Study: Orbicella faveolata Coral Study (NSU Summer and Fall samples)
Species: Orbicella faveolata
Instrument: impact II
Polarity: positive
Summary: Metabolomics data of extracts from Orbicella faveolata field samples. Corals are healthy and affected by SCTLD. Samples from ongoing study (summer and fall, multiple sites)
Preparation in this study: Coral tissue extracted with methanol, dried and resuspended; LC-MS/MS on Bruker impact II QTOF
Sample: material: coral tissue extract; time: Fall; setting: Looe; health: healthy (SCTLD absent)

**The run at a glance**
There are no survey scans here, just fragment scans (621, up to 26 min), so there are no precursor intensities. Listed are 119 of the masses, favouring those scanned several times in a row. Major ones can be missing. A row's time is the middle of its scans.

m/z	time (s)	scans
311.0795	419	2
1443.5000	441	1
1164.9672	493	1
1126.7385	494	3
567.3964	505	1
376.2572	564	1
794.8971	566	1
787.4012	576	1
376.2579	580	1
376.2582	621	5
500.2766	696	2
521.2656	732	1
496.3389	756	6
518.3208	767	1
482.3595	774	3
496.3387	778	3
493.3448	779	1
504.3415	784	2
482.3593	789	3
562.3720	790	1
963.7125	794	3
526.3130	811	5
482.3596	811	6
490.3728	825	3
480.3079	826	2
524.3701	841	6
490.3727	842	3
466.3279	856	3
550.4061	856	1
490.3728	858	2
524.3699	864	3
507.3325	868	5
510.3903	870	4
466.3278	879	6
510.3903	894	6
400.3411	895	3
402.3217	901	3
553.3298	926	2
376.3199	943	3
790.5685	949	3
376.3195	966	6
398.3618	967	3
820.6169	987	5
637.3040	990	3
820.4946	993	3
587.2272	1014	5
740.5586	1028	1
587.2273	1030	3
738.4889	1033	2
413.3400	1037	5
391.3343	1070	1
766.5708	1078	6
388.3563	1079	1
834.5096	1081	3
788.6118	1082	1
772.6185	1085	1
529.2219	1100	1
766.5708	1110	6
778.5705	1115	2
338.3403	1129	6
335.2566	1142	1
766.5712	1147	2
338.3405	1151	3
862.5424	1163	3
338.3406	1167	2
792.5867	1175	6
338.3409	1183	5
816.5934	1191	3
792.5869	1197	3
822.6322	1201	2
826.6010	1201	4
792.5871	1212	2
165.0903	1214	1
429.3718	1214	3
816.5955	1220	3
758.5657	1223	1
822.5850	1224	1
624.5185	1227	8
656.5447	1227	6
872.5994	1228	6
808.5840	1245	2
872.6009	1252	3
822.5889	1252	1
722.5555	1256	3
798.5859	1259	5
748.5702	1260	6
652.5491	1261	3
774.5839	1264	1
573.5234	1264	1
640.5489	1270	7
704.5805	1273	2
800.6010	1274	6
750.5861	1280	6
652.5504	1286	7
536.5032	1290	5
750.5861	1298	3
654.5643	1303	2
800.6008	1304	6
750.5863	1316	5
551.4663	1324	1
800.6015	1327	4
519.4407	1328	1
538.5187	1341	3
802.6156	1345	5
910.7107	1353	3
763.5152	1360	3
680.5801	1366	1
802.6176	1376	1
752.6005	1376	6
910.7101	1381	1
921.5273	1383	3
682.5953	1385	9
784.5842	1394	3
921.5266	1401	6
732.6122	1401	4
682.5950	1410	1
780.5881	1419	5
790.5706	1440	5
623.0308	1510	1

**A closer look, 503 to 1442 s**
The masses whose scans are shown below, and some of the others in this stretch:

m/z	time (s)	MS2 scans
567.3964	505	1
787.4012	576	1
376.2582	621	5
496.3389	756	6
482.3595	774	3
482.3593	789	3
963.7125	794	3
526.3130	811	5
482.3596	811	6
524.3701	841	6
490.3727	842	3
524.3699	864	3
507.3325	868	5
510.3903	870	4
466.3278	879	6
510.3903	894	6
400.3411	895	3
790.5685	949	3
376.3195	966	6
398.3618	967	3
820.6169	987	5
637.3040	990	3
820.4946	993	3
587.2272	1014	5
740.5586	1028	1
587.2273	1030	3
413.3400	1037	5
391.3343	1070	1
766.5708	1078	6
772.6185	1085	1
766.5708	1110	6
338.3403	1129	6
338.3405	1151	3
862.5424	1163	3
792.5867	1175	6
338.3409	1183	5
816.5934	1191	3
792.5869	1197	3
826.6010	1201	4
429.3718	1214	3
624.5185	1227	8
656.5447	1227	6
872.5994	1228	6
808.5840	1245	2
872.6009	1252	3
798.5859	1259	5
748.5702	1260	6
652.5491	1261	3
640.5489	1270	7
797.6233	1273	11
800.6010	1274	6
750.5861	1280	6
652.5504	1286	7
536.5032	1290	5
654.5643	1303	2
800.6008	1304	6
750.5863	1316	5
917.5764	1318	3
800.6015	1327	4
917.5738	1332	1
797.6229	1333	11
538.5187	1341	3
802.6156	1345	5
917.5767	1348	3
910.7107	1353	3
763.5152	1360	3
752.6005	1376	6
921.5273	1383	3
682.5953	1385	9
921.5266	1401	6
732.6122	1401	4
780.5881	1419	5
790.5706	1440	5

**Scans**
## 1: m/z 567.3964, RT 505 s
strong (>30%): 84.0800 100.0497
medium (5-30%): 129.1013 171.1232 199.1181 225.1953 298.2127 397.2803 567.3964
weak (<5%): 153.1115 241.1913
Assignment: Low-mass fragments fit 171.1232 C7H15N4O+, 100.0497 C3H6N3O+, 84.0800 C5H10N+. Formula: undetermined. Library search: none.

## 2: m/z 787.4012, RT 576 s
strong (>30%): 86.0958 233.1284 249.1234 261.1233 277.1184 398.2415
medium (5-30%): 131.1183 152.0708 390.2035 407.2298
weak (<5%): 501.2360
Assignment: Low-mass fragments fit 152.0708 C8H10NO2+, 86.0958 C5H12N+. Formula: undetermined. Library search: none.

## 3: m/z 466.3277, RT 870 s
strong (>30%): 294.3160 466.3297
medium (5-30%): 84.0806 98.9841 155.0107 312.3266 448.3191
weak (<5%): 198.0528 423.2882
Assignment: Composition C23H49NO6P+; not identified further.

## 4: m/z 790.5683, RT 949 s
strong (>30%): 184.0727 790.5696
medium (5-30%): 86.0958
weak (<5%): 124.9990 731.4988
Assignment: Lipid PC O-38:7 (C46H80NO7P, [M+H]+); chains and positions are not fixed. Estimated probability 0.92.
Fragment ions:
  790.5696 C46H81NO7P+ (precursor)
  86.0958 C5H12N+

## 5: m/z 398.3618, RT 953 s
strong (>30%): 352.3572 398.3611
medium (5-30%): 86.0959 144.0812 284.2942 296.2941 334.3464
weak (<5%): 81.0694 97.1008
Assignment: Ion C24H48NO3+, likely [M+H]+ of C24H47NO3; structure open. Estimated probability 0.96.
Fragment ions:
  398.3611 C24H48NO3+ (precursor)
  352.3572 C23H46NO+ loss of CH2O2
  334.3464 C23H44N+ loss of CH2O2 + H2O
  296.2941 C19H38NO+
  284.2942 C18H38NO+
  97.1008 C7H13+
  86.0959 C5H12N+
  81.0694 C6H9+

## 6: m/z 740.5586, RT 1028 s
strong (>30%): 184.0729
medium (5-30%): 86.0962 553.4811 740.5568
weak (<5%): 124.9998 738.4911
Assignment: ether phosphatidylcholine; PC O-34:4; C42H78NO7P; [M+H]+. Sum composition; the individual chains are not resolved.
Fragment ions:
  740.5568 C42H79NO7P+ (precursor)
  86.0962 C5H12N+

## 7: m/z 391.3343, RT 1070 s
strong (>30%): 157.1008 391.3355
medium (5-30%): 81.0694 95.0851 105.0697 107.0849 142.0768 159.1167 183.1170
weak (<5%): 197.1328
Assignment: Tentative composition C29H43+. Another ion of the same compound would help confirm this. Estimated probability 0.71.
Fragment ions:
  391.3355 C29H43+ (precursor)
  197.1328 C15H17+
  183.1170 C14H15+
  159.1167 C12H15+
  157.1008 C12H13+
  107.0849 C8H11+
  105.0697 C8H9+
  95.0851 C7H11+
  81.0694 C6H9+

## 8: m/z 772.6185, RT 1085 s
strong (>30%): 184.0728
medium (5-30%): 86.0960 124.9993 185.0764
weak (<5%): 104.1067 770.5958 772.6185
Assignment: Lipid: PC O-36:2 (C44H86NO7P, [M+H]+).
Fragment ions:
  772.6185 C44H87NO7P+ (precursor)
  124.9993 C2H6O4P+
  86.0960 C5H12N+

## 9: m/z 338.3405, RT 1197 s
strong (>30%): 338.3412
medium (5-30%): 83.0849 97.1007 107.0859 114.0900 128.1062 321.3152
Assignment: Ion C22H44NO+, likely [M+H]+ of C22H43NO; structure open. Estimated probability 0.91.
Fragment ions:
  338.3412 C22H44NO+ (precursor)
  321.3152 C22H41O+ loss of NH3
  128.1062 C7H14NO+
  114.0900 C6H12NO+
  107.0859 C8H11+
  97.1007 C7H13+
  83.0849 C6H11+

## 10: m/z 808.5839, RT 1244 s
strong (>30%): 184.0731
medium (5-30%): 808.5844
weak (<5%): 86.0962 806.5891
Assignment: Ion C46H83NO8P+, likely [M+H]+ of C46H82NO8P; structure open. Estimated probability 0.92.
Fragment ions:
  808.5844 C46H83NO8P+ (precursor)
  86.0962 C5H12N+

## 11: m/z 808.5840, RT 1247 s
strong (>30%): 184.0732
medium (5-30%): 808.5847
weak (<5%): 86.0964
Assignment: Ion C46H83NO8P+, likely [M+H]+ of C46H82NO8P; structure open. A better scan would help confirm this. Estimated probability 0.86.

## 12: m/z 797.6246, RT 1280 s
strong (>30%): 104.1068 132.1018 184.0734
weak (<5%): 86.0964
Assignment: Low-mass fragments fit 132.1018 C6H14NO2+, 104.1068 C5H14NO+. Formula: undetermined. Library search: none.

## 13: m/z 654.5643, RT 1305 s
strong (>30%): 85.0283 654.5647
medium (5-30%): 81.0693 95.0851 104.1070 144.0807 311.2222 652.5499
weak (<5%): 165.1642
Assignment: Formula only (level 4): ion C39H76NO6+; adduct uncertain.
Fragment ions:
  654.5647 C39H76NO6+ (precursor)
  311.2222 C18H31O4+
  165.1642 C12H21+
  95.0851 C7H11+
  85.0283 C4H5O2+
  81.0693 C6H9+

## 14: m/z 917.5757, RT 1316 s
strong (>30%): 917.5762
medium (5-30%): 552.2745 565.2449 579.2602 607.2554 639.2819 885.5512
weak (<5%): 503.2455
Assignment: Tentatively C=Cc1c(C)c2cc3nc(c4c5nc(cc6[nH]c(cc1[nH]2)c(C)c6CC)C(C)=C5C(=O)OC4(OC)C(=O)OC)C(CCC(=O)OCC=C(C)CCCC(C)CCCC(C)CCCC(C)C)C3C or a related isomer (C56H76N4O7, [M+H]+). A better scan would help confirm this. Estimated probability 0.60.
Fragment ions:
  917.5762 C56H77N4O7+ (precursor)
  885.5512 C55H73N4O6+ loss of CH4O
  639.2819 C36H39N4O7+
  607.2554 C35H35N4O6+
  579.2602 C34H35N4O5+
  565.2449 C33H33N4O5+
  552.2745 C35H38NO5+
  503.2455 C37H31N2+

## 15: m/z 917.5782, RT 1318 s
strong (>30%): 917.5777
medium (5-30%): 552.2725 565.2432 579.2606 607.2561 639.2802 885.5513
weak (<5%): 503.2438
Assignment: Tentatively C=Cc1c(C)c2cc3nc(c4c5nc(cc6[nH]c(cc1[nH]2)c(C)c6CC)C(C)=C5C(=O)OC4(OC)C(=O)OC)C(CCC(=O)OCC=C(C)CCCC(C)CCCC(C)CCCC(C)C)C3C or a related isomer (C56H76N4O7, [M+H]+). A better scan would help confirm this. Estimated probability 0.55.
Fragment ions:
  917.5777 C56H77N4O7+ (precursor)
  885.5513 C55H73N4O6+ loss of CH4O
  639.2802 C36H39N4O7+
  607.2561 C37H37NO7+•
  579.2606 C34H35N4O5+
  565.2432 C33H33N4O5+
  552.2725 C35H38NO5+

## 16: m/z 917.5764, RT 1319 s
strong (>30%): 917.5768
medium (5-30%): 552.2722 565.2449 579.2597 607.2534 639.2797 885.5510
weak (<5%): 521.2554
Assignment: Tentatively C=Cc1c(C)c2cc3nc(c4c5nc(cc6[nH]c(cc1[nH]2)c(C)c6CC)C(C)=C5C(=O)OC4(OC)C(=O)OC)C(CCC(=O)OCC=C(C)CCCC(C)CCCC(C)CCCC(C)C)C3C or a related isomer (C56H76N4O7, [M+H]+). A better scan would help confirm this. Estimated probability 0.60.
Fragment ions:
  917.5768 C56H77N4O7+ (precursor)
  885.5510 C55H73N4O6+ loss of CH4O
  639.2797 C36H39N4O7+
  607.2534 C35H35N4O6+
  579.2597 C34H35N4O5+
  565.2449 C33H33N4O5+
  552.2722 C35H38NO5+

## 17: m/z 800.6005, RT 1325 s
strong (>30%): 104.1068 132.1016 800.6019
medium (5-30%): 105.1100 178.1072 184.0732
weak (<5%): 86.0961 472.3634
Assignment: Tentative composition C48H82NO8+.
Fragment ions:
  800.6019 C48H82NO8+ (precursor)
  178.1072 C7H16NO4+
  132.1016 C6H14NO2+
  104.1068 C5H14NO+
  86.0961 C5H12N+

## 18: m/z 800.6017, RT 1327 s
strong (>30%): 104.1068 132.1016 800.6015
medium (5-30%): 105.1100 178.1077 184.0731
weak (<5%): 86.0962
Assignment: Tentative composition C48H82NO8+.
Fragment ions:
  800.6015 C48H82NO8+ (precursor)
  178.1077 C7H16NO4+
  132.1016 C6H14NO2+
  104.1068 C5H14NO+
  86.0962 C5H12N+

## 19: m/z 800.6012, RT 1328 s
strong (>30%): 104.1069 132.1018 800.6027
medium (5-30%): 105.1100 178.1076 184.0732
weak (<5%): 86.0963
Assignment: Tentative composition C48H82NO8+.
Fragment ions:
  800.6027 C48H82NO8+ (precursor)
  178.1076 C7H16NO4+
  132.1018 C6H14NO2+
  104.1069 C5H14NO+
  86.0963 C5H12N+

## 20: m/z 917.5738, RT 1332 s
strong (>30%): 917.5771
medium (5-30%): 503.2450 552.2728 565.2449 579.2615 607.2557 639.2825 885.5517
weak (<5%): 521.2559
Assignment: Tentatively C=Cc1c(C)c2cc3nc(c4c5nc(cc6[nH]c(cc1[nH]2)c(C)c6CC)C(C)=C5C(=O)OC4(OC)C(=O)OC)C(CCC(=O)OCC=C(C)CCCC(C)CCCC(C)CCCC(C)C)C3C or a related isomer (C56H76N4O7, [M+H]+). A better scan would help confirm this. Estimated probability 0.59.
Fragment ions:
  917.5771 C56H77N4O7+ (precursor)
  885.5517 C55H73N4O6+ loss of CH4O
  607.2557 C35H35N4O6+
  579.2615 C36H37NO6+•
  565.2449 C33H33N4O5+
  552.2728 C35H38NO5+
  521.2559 C34H35NO4+•
  503.2450 C37H31N2+

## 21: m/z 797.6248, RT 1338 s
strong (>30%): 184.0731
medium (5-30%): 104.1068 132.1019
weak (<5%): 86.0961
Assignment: Low-mass fragments fit 132.1019 C6H14NO2+, 104.1068 C5H14NO+. Formula: undetermined. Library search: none.

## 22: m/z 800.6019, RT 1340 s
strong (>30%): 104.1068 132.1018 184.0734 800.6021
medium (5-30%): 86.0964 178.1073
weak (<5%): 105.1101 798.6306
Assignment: Low-mass fragments fit 132.1018 C6H14NO2+, 104.1068 C5H14NO+, 86.0964 C5H12N+. Formula: undetermined. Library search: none.

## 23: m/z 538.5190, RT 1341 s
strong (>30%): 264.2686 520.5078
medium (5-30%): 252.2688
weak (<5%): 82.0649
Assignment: A weak lead: Cer 34:1;O2, C34H67NO3, [M+H]+. Estimated probability 0.65.
Fragment ions:
  520.5078 C34H66NO2+ loss of H2O
  264.2686 C18H34N+
  252.2688 C17H34N+

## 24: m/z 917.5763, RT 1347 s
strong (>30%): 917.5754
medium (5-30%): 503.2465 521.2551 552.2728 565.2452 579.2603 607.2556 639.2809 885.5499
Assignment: Tentatively C=Cc1c(C)c2cc3nc(c4c5nc(cc6[nH]c(cc1[nH]2)c(C)c6CC)C(C)=C5C(=O)OC4(OC)C(=O)OC)C(CCC(=O)OCC=C(C)CCCC(C)CCCC(C)CCCC(C)C)C3C or a related isomer (C56H76N4O7, [M+H]+). A better scan would help confirm this. Estimated probability 0.58.
Fragment ions:
  917.5754 C56H77N4O7+ (precursor)
  885.5499 C55H73N4O6+ loss of CH4O
  639.2809 C36H39N4O7+
  607.2556 C35H35N4O6+
  579.2603 C34H35N4O5+
  565.2452 C33H33N4O5+
  552.2728 C35H38NO5+

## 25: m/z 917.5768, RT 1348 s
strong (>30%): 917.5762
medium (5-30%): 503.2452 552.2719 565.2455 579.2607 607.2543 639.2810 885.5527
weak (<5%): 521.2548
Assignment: Tentatively C=Cc1c(C)c2cc3nc(c4c5nc(cc6[nH]c(cc1[nH]2)c(C)c6CC)C(C)=C5C(=O)OC4(OC)C(=O)OC)C(CCC(=O)OCC=C(C)CCCC(C)CCCC(C)CCCC(C)C)C3C or a related isomer (C56H76N4O7, [M+H]+). A better scan would help confirm this. Estimated probability 0.59.
Fragment ions:
  917.5762 C56H77N4O7+ (precursor)
  885.5527 C55H73N4O6+ loss of CH4O
  639.2810 C36H39N4O7+
  607.2543 C35H35N4O6+
  579.2607 C34H35N4O5+
  565.2455 C35H35NO6+•
  552.2719 C35H38NO5+
  503.2452 C37H31N2+

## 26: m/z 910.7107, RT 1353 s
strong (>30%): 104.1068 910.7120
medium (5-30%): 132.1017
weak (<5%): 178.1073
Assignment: Tentative composition C56H96NO8+.
Fragment ions:
  910.7120 C56H96NO8+ (precursor)
  178.1073 C7H16NO4+
  132.1017 C6H14NO2+
  104.1068 C5H14NO+

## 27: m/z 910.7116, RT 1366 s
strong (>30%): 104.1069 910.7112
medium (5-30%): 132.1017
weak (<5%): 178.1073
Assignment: Tentative composition C56H96NO8+.
Fragment ions:
  910.7112 C56H96NO8+ (precursor)
  178.1073 C7H16NO4+
  132.1017 C6H14NO2+
  104.1069 C5H14NO+

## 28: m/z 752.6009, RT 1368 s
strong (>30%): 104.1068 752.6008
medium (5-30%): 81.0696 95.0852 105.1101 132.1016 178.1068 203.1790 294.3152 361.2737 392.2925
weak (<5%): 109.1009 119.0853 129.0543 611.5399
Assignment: Tentative composition C44H82NO8+.
Fragment ions:
  752.6008 C44H82NO8+ (precursor)
  392.2925 C27H38NO+
  361.2737 C23H37O3+
  294.3152 C20H40N+
  203.1790 C15H23+
  178.1068 C7H16NO4+
  132.1016 C6H14NO2+
  119.0853 C9H11+
  104.1068 C5H14NO+
  95.0852 C7H11+
  81.0696 C6H9+

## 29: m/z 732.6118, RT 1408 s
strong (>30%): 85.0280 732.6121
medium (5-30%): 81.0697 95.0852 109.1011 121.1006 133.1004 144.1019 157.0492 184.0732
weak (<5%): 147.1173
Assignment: The ion is best explained as C45H82NO6+.
Fragment ions:
  732.6121 C45H82NO6+ (precursor)
  157.0492 C7H9O4+
  147.1173 C11H15+
  133.1004 C10H13+
  121.1006 C9H13+
  109.1011 C8H13+
  95.0852 C7H11+
  85.0280 C4H5O2+
  81.0697 C6H9+

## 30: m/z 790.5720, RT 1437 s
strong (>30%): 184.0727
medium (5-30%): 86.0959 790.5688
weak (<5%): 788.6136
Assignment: Lipid PC O-38:7 (C46H80NO7P, [M+H]+); chains and positions are not fixed. Estimated probability 0.92.
Fragment ions:
  790.5688 C46H81NO7P+ (precursor)
  86.0959 C5H12N+

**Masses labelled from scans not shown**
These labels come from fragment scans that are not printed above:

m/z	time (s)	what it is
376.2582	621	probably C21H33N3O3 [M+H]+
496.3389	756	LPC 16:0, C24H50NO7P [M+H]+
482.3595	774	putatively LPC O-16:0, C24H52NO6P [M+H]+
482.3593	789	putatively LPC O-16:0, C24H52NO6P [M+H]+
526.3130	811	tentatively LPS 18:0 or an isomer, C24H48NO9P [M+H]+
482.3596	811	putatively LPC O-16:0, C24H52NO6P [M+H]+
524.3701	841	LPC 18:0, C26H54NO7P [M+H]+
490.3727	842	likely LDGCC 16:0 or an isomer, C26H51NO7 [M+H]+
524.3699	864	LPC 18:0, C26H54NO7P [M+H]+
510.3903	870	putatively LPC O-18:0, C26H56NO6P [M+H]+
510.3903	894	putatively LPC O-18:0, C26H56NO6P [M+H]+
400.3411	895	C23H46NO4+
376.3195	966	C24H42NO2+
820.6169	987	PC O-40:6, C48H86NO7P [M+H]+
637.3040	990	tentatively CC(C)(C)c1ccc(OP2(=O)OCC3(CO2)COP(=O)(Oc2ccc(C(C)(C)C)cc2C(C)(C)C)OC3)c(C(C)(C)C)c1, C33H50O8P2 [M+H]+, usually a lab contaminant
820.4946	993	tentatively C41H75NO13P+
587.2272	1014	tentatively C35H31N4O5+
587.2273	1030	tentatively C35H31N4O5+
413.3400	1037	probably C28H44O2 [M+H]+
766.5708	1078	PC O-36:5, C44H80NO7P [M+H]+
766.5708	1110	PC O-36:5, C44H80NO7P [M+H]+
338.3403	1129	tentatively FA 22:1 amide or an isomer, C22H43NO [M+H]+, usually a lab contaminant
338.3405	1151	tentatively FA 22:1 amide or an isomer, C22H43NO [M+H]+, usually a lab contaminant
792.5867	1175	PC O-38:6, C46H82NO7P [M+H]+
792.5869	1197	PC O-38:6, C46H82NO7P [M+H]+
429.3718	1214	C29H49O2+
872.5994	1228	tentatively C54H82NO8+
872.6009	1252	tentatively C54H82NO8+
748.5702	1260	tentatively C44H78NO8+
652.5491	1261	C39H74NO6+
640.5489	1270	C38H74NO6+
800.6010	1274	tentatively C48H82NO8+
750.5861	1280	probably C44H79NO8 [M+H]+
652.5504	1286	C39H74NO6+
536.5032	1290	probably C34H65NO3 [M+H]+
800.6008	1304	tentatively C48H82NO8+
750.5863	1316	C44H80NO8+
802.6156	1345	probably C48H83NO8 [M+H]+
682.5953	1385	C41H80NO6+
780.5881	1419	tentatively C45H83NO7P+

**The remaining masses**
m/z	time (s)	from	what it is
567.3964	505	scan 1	unknown
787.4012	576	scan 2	unknown
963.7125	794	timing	probably [2M+H]+ of the molecule that gives 482.3593 (putatively LPC O-16:0)
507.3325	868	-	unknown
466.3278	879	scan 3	probably C23H49NO6P+
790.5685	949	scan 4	PC O-38:7, C46H80NO7P [M+H]+
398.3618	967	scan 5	probably C24H47NO3 [M+H]+
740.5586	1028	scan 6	PC O-34:4, C42H78NO7P [M+H]+
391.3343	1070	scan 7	tentatively C29H43+
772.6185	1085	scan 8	PC O-36:2, C44H86NO7P [M+H]+
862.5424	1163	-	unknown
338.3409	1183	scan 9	probably C22H43NO [M+H]+
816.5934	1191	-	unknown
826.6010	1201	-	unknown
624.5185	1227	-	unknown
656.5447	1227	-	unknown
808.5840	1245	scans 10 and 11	probably C46H82NO8P [M+H]+
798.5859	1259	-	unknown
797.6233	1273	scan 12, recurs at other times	unknown (perhaps background, or a peak's tail)
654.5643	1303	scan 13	C39H76NO6+
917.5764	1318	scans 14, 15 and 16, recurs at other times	tentatively C=Cc1c(C)c2cc3nc(c4c5nc(cc6[nH]c(cc1[nH]2)c(C)c6CC)C(C)=C5C(=O)OC4(OC)C(=O)OC)C(CCC(=O)OCC=C(C)CCCC(C)CCCC(C)CCCC(C)C)C3C or an isomer, C56H76N4O7 [M+H]+ (perhaps background, or a peak's tail)
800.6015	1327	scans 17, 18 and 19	tentatively C48H82NO8+
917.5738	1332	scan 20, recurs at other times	tentatively C=Cc1c(C)c2cc3nc(c4c5nc(cc6[nH]c(cc1[nH]2)c(C)c6CC)C(C)=C5C(=O)OC4(OC)C(=O)OC)C(CCC(=O)OCC=C(C)CCCC(C)CCCC(C)CCCC(C)C)C3C or an isomer, C56H76N4O7 [M+H]+ (perhaps background, or a peak's tail)
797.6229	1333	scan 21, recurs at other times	unknown (perhaps background, or a peak's tail)
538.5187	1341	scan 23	tentatively Cer 34:1;O2, C34H67NO3 [M+H]+
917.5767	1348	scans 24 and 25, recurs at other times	tentatively C=Cc1c(C)c2cc3nc(c4c5nc(cc6[nH]c(cc1[nH]2)c(C)c6CC)C(C)=C5C(=O)OC4(OC)C(=O)OC)C(CCC(=O)OCC=C(C)CCCC(C)CCCC(C)CCCC(C)C)C3C or an isomer, C56H76N4O7 [M+H]+ (perhaps background, or a peak's tail)
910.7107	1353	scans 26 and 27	tentatively C56H96NO8+
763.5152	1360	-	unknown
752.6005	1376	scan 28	tentatively C44H82NO8+
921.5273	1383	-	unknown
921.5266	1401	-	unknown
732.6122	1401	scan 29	C45H82NO6+
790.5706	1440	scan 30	PC O-38:7, C46H80NO7P [M+H]+

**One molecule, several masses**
- At 789 s, 2 masses probably come from one molecule, putatively LPC O-16:0 (C24H52NO6P): 482.3593 [M+H]+ and 963.7125 [2M+H]+.